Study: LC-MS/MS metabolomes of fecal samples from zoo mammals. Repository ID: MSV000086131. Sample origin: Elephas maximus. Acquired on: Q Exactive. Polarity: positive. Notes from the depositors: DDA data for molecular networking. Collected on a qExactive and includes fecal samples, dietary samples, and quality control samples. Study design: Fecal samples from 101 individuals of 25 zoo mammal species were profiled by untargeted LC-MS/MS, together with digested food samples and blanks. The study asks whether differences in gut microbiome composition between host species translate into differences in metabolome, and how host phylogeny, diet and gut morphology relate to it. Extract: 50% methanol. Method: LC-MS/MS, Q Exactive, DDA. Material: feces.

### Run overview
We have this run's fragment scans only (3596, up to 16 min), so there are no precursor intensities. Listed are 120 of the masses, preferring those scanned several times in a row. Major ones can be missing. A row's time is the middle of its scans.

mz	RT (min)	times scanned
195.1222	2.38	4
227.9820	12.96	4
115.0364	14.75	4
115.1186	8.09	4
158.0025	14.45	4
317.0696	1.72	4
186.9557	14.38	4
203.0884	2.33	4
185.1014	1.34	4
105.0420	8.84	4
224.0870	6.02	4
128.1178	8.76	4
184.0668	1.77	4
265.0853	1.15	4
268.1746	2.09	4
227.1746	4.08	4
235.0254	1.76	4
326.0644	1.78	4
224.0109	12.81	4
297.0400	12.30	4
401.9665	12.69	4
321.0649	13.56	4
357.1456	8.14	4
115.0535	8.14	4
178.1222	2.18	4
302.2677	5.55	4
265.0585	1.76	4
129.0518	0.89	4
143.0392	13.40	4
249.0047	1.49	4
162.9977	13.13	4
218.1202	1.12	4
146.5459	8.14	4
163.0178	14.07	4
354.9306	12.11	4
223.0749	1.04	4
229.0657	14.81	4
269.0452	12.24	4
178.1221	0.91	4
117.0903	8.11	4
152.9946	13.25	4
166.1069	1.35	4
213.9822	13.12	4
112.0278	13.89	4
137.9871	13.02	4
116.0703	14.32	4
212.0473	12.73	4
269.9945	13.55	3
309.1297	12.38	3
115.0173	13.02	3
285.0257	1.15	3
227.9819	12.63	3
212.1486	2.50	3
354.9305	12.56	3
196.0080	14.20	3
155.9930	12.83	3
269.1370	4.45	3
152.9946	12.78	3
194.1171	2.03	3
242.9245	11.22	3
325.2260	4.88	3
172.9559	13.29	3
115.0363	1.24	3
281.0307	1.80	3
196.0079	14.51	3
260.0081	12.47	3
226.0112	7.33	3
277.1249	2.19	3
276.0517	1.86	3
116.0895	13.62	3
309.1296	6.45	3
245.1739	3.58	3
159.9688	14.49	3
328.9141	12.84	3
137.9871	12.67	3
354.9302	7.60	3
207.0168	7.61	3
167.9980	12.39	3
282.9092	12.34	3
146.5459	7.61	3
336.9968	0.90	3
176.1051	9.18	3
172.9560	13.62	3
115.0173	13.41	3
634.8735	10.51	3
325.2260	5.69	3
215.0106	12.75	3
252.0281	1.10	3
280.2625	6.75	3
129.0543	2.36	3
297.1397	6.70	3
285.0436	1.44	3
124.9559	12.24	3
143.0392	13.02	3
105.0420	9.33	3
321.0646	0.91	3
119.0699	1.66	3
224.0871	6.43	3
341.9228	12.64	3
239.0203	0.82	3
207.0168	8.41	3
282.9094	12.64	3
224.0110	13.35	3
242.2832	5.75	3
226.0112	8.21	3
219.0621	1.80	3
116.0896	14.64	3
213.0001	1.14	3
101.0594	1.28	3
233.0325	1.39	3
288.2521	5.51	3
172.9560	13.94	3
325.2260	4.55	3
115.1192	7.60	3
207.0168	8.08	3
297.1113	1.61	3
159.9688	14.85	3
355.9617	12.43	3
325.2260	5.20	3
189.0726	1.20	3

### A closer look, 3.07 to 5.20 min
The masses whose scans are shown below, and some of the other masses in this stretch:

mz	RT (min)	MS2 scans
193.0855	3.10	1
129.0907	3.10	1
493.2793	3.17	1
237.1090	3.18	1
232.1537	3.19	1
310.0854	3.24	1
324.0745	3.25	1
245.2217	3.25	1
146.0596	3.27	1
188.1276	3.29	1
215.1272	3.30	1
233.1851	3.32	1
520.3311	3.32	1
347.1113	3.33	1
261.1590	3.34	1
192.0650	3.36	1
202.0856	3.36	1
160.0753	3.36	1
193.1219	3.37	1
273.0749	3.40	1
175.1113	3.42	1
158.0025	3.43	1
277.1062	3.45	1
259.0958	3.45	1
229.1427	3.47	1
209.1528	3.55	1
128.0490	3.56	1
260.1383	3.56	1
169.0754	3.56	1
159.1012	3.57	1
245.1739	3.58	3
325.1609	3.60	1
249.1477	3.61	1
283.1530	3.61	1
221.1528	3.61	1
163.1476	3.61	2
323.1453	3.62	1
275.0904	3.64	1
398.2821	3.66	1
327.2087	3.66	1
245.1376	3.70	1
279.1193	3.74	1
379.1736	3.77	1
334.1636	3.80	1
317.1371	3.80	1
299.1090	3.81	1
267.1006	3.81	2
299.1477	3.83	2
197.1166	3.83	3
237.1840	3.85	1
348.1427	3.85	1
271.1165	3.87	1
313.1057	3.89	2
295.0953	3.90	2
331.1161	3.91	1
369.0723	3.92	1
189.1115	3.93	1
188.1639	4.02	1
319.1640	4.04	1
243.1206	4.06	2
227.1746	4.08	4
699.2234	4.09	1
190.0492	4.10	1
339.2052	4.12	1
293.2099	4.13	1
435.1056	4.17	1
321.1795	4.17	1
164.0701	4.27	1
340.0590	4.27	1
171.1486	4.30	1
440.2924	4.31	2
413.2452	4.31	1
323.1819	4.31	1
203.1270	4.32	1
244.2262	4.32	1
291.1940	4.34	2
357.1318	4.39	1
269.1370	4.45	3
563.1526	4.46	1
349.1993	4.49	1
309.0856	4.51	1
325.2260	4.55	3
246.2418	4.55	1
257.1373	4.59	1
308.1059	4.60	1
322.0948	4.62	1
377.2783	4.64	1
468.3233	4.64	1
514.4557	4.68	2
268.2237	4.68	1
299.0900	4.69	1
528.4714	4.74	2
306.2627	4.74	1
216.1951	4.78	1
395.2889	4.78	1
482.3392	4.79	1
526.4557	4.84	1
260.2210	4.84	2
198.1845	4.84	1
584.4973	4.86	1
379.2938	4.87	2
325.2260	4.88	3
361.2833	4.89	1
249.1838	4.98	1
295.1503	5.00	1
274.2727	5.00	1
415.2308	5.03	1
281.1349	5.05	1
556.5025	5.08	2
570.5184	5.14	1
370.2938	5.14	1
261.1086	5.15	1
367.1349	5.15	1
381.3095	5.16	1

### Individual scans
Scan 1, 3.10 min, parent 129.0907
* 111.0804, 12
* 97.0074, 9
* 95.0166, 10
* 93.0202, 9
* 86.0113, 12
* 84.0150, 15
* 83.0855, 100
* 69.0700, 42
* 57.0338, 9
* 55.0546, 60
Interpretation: Losses from the precursor: H2O to 111.0804, CH2O2 to 83.0855, C2H4O2 to 69.0700. Likely formula C7H12O2 ([M+H]+, ion C7H13O2+). Estimated probability 0.90. Class: Lactones.
Ranked candidates for C7H12O2 [M+H]+: CCC1CCCC(=O)O1 (4%); 4-butan-2-yloxetan-2-one, CCC(C)C1CC(=O)O1 (4%); CC1CCC(=O)OC1C (4%); something else (88%)

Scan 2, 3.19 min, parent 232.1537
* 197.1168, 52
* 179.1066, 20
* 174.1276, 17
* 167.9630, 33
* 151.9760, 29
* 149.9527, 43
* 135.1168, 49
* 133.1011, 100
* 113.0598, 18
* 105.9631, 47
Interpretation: Losses from the precursor: H2O + NH3 to 197.1168. Fragment formulas: 197.1168 C11H17O3+, 179.1066 C11H15O2+, 135.1168 C10H15+, 133.1011 C10H13+. Ion formula probably C11H22NO4+. Estimated probability 0.89.

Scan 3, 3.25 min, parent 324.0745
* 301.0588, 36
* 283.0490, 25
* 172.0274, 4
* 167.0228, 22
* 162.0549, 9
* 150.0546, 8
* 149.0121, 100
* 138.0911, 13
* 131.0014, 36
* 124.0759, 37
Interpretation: Fragments with one fitting formula: 138.0911 C8H12NO+, 124.0759 C7H10NO+. No confident formula. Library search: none.

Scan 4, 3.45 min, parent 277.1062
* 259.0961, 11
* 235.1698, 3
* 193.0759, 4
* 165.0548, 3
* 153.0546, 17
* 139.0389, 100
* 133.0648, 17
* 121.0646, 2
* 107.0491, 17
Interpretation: Losses from the precursor: H2O to 259.0961. Tentatively Oc1cccc(CC(O)Cc2c(O)cc(O)cc2O)c1 (C15H16O5, [M+H]+). Estimated probability 0.65.
Ranked candidates for C15H16O5 [M+H]+: Oc1cccc(CC(O)Cc2c(O)cc(O)cc2O)c1 (65%); OC1=CCC(C2Oc3cc(O)cc(O)c3CC2O)C=C1 (8%); something else (27%)

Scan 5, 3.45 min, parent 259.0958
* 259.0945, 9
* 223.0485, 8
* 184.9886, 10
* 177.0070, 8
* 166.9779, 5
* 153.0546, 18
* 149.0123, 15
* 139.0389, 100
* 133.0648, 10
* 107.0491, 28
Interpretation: Elutes with scan 4, and the two masses fit one molecule, C15H16O5, as [M+H]+ there and [M+H-H2O]+ here. The ion is then C15H15O4+.
Ranked candidates for C15H14O4 [M+H]+: Apigeniflavan, Oc1ccc(C2CCc3c(O)cc(O)cc3O2)cc1 (13%); 5'-Hydroxyequol, Oc1ccc(C2COc3cc(O)cc(O)c3C2)cc1 (11%); something else (76%)

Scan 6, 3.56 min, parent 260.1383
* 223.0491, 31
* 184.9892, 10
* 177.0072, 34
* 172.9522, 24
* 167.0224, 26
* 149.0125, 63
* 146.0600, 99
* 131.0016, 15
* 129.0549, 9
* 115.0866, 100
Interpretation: Fragments with one fitting formula: 115.0866 C5H11N2O+. No confident formula. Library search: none.

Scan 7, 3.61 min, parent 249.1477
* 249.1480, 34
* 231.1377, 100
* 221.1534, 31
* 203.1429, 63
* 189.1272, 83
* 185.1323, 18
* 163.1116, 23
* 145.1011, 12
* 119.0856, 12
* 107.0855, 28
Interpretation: Assigned ions: 231.1377 C15H19O2+, 203.1429 C14H19O+, 189.1272 C13H17O+. Ion formula C15H21O3+; adduct and structure open. Estimated probability 1.00.

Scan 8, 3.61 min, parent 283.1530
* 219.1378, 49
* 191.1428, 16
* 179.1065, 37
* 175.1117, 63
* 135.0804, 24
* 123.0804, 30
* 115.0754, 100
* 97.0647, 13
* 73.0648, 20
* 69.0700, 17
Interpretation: Fragment formulas: 175.1117 C12H15O+, 115.0754 C6H11O2+. Ion formula C15H23O5+; adduct and structure open. Estimated probability 1.00.

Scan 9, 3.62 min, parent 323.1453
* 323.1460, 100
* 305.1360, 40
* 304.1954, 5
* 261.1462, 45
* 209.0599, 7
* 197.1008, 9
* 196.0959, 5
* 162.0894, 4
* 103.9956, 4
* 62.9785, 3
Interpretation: Likely formula C15H24O6 ([M+Na]+, ion C15H24NaO6+). Estimated probability 0.94.

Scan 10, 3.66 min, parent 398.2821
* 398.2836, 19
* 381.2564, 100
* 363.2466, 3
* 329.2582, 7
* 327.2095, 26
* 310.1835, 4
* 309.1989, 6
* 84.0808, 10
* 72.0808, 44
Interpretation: Fragment formulas: 381.2564 C21H37N2O2S+, 329.2582 C21H33N2O+, 327.2095 C17H31N2O2S+, 309.1989 C17H29N2OS+, 84.0808 C5H10N+, 72.0808 C4H10N+. Ion formula probably C21H40N3O2S+. Estimated probability 0.84.

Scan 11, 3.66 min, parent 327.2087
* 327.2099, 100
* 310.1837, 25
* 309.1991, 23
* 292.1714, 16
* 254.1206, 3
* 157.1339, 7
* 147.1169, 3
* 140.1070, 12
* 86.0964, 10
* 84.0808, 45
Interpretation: Ion formula C17H31N2O2S+; adduct and structure open. Estimated probability 0.98.

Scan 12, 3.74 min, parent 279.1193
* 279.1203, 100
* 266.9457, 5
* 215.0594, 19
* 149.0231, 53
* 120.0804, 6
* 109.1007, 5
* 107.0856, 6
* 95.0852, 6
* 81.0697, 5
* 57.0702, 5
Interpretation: Fragments with one fitting formula: 120.0804 C8H10N+, 109.1007 C8H13+, 107.0856 C8H11+, 95.0852 C7H11+, 81.0697 C6H9+. No confident formula. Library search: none.

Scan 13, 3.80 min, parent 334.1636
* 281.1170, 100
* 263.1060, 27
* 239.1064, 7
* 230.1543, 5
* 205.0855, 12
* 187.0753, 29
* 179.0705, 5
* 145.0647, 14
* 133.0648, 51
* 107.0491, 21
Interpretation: Assigned product ions: 281.1170 C18H17O3+, 187.0753 C12H11O2+, 133.0648 C9H9O+. Ion formula C18H24NO5+; adduct and structure open. Estimated probability 1.00.

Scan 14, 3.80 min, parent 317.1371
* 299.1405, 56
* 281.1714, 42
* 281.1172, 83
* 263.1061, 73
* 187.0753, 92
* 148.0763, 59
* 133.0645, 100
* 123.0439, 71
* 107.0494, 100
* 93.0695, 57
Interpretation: Peaks explained: 281.1172 C18H17O3+, 263.1061 C18H15O2+, 187.0753 C12H11O2+, 133.0645 C9H9O+, 123.0439 C7H7O2+, 107.0494 C7H7O+. Ion formula C18H21O5+; adduct and structure open. Estimated probability 0.98.

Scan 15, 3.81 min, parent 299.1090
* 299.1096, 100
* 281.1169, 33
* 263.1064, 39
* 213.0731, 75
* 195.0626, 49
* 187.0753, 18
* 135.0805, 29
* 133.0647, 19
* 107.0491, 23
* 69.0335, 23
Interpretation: Peaks explained: 213.0731 C8H14NaO5+, 195.0626 C8H12NaO4+. Likely formula C12H20O7 ([M+Na]+, ion C12H20NaO7+). Estimated probability 0.98.
Ranked candidates for C12H20O7 [M+Na]+: 3R-[3R-(3R-Hydroxybutyryloxy)-butyryloxy)buteric acid, CC(O)CC(=O)OC(C)CC(=O)OC(C)CC(=O)O (44%); 2-[3-(4-hydroxybutanoyloxy)butanoyloxy]butanoic acid, CCC(OC(=O)CC(C)OC(=O)CCCO)C(=O)O (4%); something else (52%)

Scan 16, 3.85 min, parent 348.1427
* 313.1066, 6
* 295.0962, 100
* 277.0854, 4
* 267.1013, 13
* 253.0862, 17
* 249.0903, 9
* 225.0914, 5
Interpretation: Ion formula C18H22NO6+; adduct and structure open. Estimated probability 0.99.

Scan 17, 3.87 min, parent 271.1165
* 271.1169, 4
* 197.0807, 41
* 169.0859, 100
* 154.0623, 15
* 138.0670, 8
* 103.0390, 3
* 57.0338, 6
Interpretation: Tentatively [2-(3,4,5-trimethoxyphenyl)-1,3-dioxolan-4-yl]methanol, COc1cc(C2OCC(CO)O2)cc(OC)c1OC (C13H18O6, [M+H]+). Estimated probability 0.56.
Ranked candidates for C13H18O6 [M+H]+: [2-(3,4,5-trimethoxyphenyl)-1,3-dioxolan-4-yl]methanol, COc1cc(C2OCC(CO)O2)cc(OC)c1OC (56%); something else (44%)

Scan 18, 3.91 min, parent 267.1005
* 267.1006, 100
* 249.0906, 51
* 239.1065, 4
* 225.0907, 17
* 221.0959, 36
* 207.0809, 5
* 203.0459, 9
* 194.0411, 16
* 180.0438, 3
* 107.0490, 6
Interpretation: Ion formula C17H15O3+; adduct and structure open. Estimated probability 1.00.

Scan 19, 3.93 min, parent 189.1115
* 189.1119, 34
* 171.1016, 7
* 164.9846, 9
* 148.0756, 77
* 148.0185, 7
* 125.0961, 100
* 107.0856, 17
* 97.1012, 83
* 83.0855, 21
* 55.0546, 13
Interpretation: Assigned ions: 125.0961 C8H13O+, 97.1012 C7H13+, 83.0855 C6H11+. Likely formula C9H16O4 ([M+H]+, ion C9H17O4+). Estimated probability 0.93. Class: Fatty Acyls.
Ranked candidates for C9H16O4 [M+H]+: Azelaic acid, O=C(O)CCCCCCCC(=O)O (49%); 3-ethylheptanedioic acid, CCC(CCCC(=O)O)CC(=O)O (3%); 3,4-dimethylheptanedioic acid, CC(CCC(=O)O)C(C)CC(=O)O (3%); something else (45%)

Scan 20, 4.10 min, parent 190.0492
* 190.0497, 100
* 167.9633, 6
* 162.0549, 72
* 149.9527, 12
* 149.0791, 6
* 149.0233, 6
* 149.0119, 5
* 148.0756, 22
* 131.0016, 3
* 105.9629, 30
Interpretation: Likely formula C10H7NO3 ([M+H]+, ion C10H8NO3+). Estimated probability 0.96.

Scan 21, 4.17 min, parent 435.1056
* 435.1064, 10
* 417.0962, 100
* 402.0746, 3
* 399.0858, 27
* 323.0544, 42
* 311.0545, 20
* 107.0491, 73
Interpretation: Ion formula C24H19O8+; adduct and structure open. Estimated probability 1.00.

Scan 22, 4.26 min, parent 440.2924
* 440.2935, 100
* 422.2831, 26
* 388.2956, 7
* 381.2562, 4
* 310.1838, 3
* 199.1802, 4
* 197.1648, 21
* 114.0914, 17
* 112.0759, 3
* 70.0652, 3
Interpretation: Ion formula C23H42N3O3S+; adduct and structure open. Estimated probability 0.90.

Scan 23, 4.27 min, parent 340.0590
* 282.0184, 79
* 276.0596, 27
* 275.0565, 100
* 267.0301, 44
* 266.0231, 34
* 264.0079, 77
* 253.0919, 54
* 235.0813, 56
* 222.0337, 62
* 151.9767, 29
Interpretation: No confident formula. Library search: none.

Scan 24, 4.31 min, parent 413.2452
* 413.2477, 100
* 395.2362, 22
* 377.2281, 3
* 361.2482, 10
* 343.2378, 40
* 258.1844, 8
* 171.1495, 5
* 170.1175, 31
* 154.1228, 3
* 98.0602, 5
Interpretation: Assigned ions: 343.2378 C21H31N2O2+, 170.1175 C9H16NO2+. Ion C21H37N2O4S+; neutral C21H36N2O4S, RDBE 5; structure open.

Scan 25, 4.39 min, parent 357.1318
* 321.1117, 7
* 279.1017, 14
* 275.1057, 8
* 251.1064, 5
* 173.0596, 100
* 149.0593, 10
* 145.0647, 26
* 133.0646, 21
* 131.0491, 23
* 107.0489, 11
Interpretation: Ion formula C20H21O6+; adduct and structure open. Estimated probability 1.00.

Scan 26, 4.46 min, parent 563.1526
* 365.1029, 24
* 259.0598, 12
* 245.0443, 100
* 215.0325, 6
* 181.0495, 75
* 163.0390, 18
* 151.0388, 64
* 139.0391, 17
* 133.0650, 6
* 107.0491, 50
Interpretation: Ion formula probably C30H27O11+. Estimated probability 0.51.

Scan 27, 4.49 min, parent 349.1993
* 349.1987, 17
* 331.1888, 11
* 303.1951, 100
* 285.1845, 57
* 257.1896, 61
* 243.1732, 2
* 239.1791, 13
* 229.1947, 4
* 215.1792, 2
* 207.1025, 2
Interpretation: Fragments: 303.1951 C19H27O3+, 257.1896 C18H25O+. Likely formula C20H28O5 ([M+H]+, ion C20H29O5+). Estimated probability 0.97.
Ranked candidates for C20H28O5 [M+H]+: Gibberellin A53, C=C1CC23CC1(O)CCC2C1(C)CCCC(C)(C(=O)O)C1C3C(=O)O (14%); C=C1C(=O)OC23CCC4C(C)(C(=O)O)CCCC4(C)C2CCC1(O)C3 (9%); something else (77%)

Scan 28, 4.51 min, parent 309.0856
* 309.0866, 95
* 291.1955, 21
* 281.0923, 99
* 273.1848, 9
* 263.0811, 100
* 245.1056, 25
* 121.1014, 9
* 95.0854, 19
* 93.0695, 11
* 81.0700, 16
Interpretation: Assigned product ions: 281.0923 C16H13N2O3+, 263.0811 C16H11N2O2+. Likely formula C17H12N2O4 ([M+H]+, ion C17H13N2O4+). Estimated probability 0.85.
Ranked candidates: Flazin, O=C(O)c1cc2c([nH]c3ccccc32)c(-c2ccc(CO)o2)n1 as [M+H]+ (50%); O=C(O)C(Cc1ccc(O)cc1)n1c(=O)[nH]c2ccccc2c1=O as [M+H-H2O]+ (7%); something else (43%)

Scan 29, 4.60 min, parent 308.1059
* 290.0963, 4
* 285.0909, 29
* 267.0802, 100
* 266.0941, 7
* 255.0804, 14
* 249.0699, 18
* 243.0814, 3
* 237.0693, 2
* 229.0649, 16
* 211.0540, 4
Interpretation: Level 4: C22H14NO+.

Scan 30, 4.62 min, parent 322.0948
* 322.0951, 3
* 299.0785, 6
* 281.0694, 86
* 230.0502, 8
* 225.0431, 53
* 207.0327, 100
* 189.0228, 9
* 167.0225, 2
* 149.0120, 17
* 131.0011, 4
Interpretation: Reads as siloxane background ion. Estimated probability 0.95.

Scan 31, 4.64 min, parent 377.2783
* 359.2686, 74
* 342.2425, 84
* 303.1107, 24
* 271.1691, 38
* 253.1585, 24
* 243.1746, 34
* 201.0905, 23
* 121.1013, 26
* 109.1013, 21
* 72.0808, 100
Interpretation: Likely formula C22H36N2O3 ([M+H]+, ion C22H37N2O3+). Estimated probability 0.91.

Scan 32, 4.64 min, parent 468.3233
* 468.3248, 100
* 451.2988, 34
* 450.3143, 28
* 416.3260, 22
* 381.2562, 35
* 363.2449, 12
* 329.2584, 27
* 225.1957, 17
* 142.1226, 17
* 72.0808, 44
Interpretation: Ion formula C25H46N3O3S+; adduct and structure open. Estimated probability 0.95.

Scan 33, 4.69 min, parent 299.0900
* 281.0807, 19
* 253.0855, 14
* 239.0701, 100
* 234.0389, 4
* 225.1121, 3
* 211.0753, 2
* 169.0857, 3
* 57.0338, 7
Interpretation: Ion formula C17H15O5+; adduct and structure open. Estimated probability 1.00.

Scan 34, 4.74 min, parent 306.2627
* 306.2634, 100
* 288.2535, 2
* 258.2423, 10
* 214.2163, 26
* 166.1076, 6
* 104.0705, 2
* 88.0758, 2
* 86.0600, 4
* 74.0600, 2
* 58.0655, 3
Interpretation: Assigned product ions: 258.2423 C15H32NO2+, 214.2163 C13H28NO+, 166.1076 C6H16NO4+. Ion formula probably C16H36NO4+. Estimated probability 0.89.
Ranked candidates for C16H35NO4 [M+H]+: 3-[decyl(2,3-dihydroxypropyl)amino]propane-1,2-diol, CCCCCCCCCCN(CC(O)CO)CC(O)CO (9%); CCCCCCCCCC[N+]([O-])(CCO)CCOCCO (in silico) (6%); something else (85%)

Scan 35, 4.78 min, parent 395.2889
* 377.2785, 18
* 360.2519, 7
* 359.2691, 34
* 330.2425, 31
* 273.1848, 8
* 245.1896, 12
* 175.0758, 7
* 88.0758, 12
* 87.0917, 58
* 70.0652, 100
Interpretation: Likely formula C22H38N2O4 ([M+H]+, ion C22H39N2O4+). Estimated probability 0.84.

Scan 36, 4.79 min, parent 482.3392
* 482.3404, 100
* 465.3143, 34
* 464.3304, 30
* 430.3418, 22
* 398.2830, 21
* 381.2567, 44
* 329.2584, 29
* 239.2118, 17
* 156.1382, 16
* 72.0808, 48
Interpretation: Fragment formulas: 465.3143 C26H45N2O3S+, 381.2567 C21H37N2O2S+, 72.0808 C4H10N+. Level 4: C26H47N3O3S | [M+H]+.

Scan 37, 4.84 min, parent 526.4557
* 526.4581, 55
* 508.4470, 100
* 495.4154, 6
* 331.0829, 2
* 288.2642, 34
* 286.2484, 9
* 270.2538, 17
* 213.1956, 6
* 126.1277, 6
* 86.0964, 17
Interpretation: Likely formula C30H59N3O4 ([M+H]+, ion C30H60N3O4+). Estimated probability 0.95.

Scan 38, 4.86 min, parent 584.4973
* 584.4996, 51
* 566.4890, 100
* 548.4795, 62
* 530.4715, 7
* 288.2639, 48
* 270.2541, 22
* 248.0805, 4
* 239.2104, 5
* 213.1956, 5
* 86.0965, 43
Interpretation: Losses from the precursor: H2O to 566.4890, 2 H2O to 548.4795. Likely formula C33H65N3O5 ([M+H]+, ion C33H66N3O5+). Estimated probability 0.71.

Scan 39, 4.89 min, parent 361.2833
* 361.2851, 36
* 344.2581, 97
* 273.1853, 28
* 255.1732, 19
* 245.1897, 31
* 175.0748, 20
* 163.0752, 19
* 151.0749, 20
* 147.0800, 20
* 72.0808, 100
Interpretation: Assigned ions: 344.2581 C22H34NO2+, 245.1897 C17H25O+, 72.0808 C4H10N+. Ion formula C22H37N2O2+; adduct and structure open. Estimated probability 0.99.

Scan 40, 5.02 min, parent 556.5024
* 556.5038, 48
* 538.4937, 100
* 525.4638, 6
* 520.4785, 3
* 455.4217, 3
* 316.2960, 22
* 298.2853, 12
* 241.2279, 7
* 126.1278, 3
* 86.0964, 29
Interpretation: Losses from the precursor: H2O to 538.4937. Candidate ion formulas, none certain: C32H66N3O4+ 0.66. Top candidate: [M+H]+ of C32H65N3O4. If C32H66N3O4+: fragments: 538.4937 C32H64N3O3+, 316.2960 C17H38N3O2+, 86.0964 C5H12N+. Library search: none.

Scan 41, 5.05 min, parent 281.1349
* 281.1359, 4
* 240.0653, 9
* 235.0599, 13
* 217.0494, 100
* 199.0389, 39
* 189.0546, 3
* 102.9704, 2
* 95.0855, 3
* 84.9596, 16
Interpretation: Ion formula probably C13H22NaO5+. This ion alone may not settle the call. Some main peaks are unassigned, so the spectrum may be mixed.

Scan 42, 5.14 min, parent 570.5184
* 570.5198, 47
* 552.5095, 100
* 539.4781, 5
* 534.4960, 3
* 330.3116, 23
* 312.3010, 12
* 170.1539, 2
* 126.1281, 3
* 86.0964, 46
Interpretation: Losses from the precursor: H2O to 552.5095. Likely formula C33H67N3O4 ([M+H]+, ion C33H68N3O4+). Estimated probability 0.71.

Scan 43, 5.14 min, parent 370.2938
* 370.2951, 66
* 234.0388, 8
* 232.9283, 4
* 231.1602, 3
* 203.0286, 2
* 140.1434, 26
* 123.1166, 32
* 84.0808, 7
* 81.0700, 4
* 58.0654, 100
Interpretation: Ion formula C21H40NO4+; adduct and structure open. Estimated probability 1.00. Class: Fatty Acyls.

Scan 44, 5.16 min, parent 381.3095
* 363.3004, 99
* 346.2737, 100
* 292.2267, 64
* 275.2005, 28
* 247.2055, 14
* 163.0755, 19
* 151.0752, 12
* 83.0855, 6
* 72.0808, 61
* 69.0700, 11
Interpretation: Likely formula C22H40N2O3 ([M+H]+, ion C22H41N2O3+). Estimated probability 0.93.

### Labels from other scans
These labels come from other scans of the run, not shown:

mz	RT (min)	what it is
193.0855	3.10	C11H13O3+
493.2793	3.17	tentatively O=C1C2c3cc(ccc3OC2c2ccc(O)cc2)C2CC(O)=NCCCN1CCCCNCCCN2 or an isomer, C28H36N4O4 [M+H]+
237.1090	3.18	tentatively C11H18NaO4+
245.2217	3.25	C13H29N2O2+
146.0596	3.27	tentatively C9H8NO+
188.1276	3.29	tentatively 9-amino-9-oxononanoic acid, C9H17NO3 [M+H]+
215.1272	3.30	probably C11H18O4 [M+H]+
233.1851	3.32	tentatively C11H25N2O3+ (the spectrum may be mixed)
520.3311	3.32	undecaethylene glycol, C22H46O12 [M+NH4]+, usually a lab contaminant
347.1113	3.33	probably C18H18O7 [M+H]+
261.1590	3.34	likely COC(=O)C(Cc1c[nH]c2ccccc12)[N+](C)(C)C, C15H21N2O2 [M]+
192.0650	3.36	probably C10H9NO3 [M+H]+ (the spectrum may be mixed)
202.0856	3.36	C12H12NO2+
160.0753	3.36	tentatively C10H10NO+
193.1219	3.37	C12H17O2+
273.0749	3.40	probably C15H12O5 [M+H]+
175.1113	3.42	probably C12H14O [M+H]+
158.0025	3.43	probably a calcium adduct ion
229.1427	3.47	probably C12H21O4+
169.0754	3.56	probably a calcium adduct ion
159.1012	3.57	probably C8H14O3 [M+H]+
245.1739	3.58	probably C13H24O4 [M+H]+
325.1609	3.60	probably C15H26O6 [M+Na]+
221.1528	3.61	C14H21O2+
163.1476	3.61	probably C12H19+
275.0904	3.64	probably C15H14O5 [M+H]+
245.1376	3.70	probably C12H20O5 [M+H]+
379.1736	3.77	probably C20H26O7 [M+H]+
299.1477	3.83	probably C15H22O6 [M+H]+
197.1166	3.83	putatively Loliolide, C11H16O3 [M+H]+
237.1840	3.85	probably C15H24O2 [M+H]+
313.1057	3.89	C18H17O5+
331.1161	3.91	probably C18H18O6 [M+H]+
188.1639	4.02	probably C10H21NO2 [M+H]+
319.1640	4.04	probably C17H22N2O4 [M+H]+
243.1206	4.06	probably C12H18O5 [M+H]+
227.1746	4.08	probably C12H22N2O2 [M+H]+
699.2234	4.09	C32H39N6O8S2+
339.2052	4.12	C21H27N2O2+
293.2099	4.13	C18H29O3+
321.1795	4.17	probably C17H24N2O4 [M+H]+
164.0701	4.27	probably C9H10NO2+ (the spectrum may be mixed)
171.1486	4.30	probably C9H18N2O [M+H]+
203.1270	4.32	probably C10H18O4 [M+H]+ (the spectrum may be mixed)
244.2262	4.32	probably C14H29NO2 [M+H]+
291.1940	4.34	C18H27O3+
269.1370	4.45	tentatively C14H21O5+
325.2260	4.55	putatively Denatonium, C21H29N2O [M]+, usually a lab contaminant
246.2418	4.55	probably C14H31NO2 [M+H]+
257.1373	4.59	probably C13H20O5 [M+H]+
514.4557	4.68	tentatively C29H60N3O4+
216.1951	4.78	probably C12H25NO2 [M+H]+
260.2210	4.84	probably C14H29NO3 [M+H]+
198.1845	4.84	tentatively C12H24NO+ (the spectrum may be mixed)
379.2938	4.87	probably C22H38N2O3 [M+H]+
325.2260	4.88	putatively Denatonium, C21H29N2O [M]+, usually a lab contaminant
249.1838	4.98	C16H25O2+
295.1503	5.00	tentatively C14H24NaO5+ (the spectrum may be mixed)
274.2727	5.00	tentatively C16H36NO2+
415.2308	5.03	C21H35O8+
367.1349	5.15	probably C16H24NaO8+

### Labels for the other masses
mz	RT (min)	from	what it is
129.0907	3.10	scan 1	probably C7H12O2 [M+H]+
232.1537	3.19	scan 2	tentatively C11H22NO4+
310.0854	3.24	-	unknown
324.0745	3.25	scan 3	unknown
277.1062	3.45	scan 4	tentatively Oc1cccc(CC(O)Cc2c(O)cc(O)cc2O)c1, C15H16O5 [M+H]+
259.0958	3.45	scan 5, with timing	probably [M+H-H2O]+ of the molecule that gives 277.1062 (tentatively Oc1cccc(CC(O)Cc2c(O)cc(O)cc2O)c1)
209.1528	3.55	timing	probably [M+H-2H2O]+ of the molecule that gives 245.1739 (C13H24O4)
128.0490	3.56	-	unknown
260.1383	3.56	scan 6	unknown
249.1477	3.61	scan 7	C15H21O3+
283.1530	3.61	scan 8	C15H23O5+
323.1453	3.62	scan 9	probably C15H24O6 [M+Na]+
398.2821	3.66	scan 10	tentatively C21H40N3O2S+
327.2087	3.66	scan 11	C17H31N2O2S+
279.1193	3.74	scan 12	unknown
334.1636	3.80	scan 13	C18H24NO5+
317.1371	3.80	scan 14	C18H21O5+
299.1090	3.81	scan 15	probably C12H20O7 [M+Na]+
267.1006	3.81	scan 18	C17H15O3+
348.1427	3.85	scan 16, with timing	probably [M+NH4]+ of the molecule that gives 331.1161 (C18H18O6)
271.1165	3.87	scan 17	tentatively [2-(3,4,5-trimethoxyphenyl)-1,3-dioxolan-4-yl]methanol, C13H18O6 [M+H]+
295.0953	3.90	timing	probably [M+H-2H2O]+ of the molecule that gives 331.1161 (C18H18O6)
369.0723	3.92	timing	probably [M+K]+ of the molecule that gives 331.1161 (C18H18O6)
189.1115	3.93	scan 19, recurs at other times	probably C9H16O4 [M+H]+ (perhaps background, or a peak's tail)
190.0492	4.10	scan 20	probably C10H7NO3 [M+H]+
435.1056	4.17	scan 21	C24H19O8+
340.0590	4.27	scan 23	unknown
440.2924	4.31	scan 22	C23H42N3O3S+
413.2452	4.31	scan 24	C21H37N2O4S+
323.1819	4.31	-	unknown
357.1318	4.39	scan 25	C20H21O6+
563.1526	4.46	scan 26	tentatively C30H27O11+
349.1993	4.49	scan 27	probably C20H28O5 [M+H]+
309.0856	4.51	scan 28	probably C17H12N2O4 [M+H]+
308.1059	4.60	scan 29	C22H14NO+
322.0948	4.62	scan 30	probably a siloxane background ion
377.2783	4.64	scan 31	probably C22H36N2O3 [M+H]+
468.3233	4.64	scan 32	C25H46N3O3S+
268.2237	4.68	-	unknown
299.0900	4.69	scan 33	C17H15O5+
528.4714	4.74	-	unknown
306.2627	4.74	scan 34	tentatively C16H36NO4+
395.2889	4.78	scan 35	probably C22H38N2O4 [M+H]+
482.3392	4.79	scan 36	probably C26H47N3O3S [M+H]+
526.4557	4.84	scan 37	probably C30H59N3O4 [M+H]+
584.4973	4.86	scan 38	probably C33H65N3O5 [M+H]+
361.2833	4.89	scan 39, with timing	probably [M+H-H2O]+ of the molecule that gives 379.2938 (C22H38N2O3)
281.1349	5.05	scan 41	tentatively C13H22NaO5+ (the spectrum may be mixed)
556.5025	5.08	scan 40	unknown
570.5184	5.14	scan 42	probably C33H67N3O4 [M+H]+
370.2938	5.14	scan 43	C21H40NO4+
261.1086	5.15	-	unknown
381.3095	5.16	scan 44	probably C22H40N2O3 [M+H]+

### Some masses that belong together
- At 3.45 min, 2 masses probably come from one molecule, tentatively Oc1cccc(CC(O)Cc2c(O)cc(O)cc2O)c1 (C15H16O5): 277.1062 [M+H]+ and 259.0958 [M+H-H2O]+.
- At 3.58 min, 2 masses probably come from one molecule, C13H24O4: 245.1739 [M+H]+ and 209.1528 [M+H-2H2O]+.
- At 3.91 min, 4 masses probably come from one molecule, C18H18O6: 331.1161 [M+H]+, 348.1427 [M+NH4]+, 369.0723 [M+K]+ and 295.0953 [M+H-2H2O]+.
- At 4.87 min, 2 masses probably come from one molecule, C22H38N2O3: 379.2938 [M+H]+ and 361.2833 [M+H-H2O]+.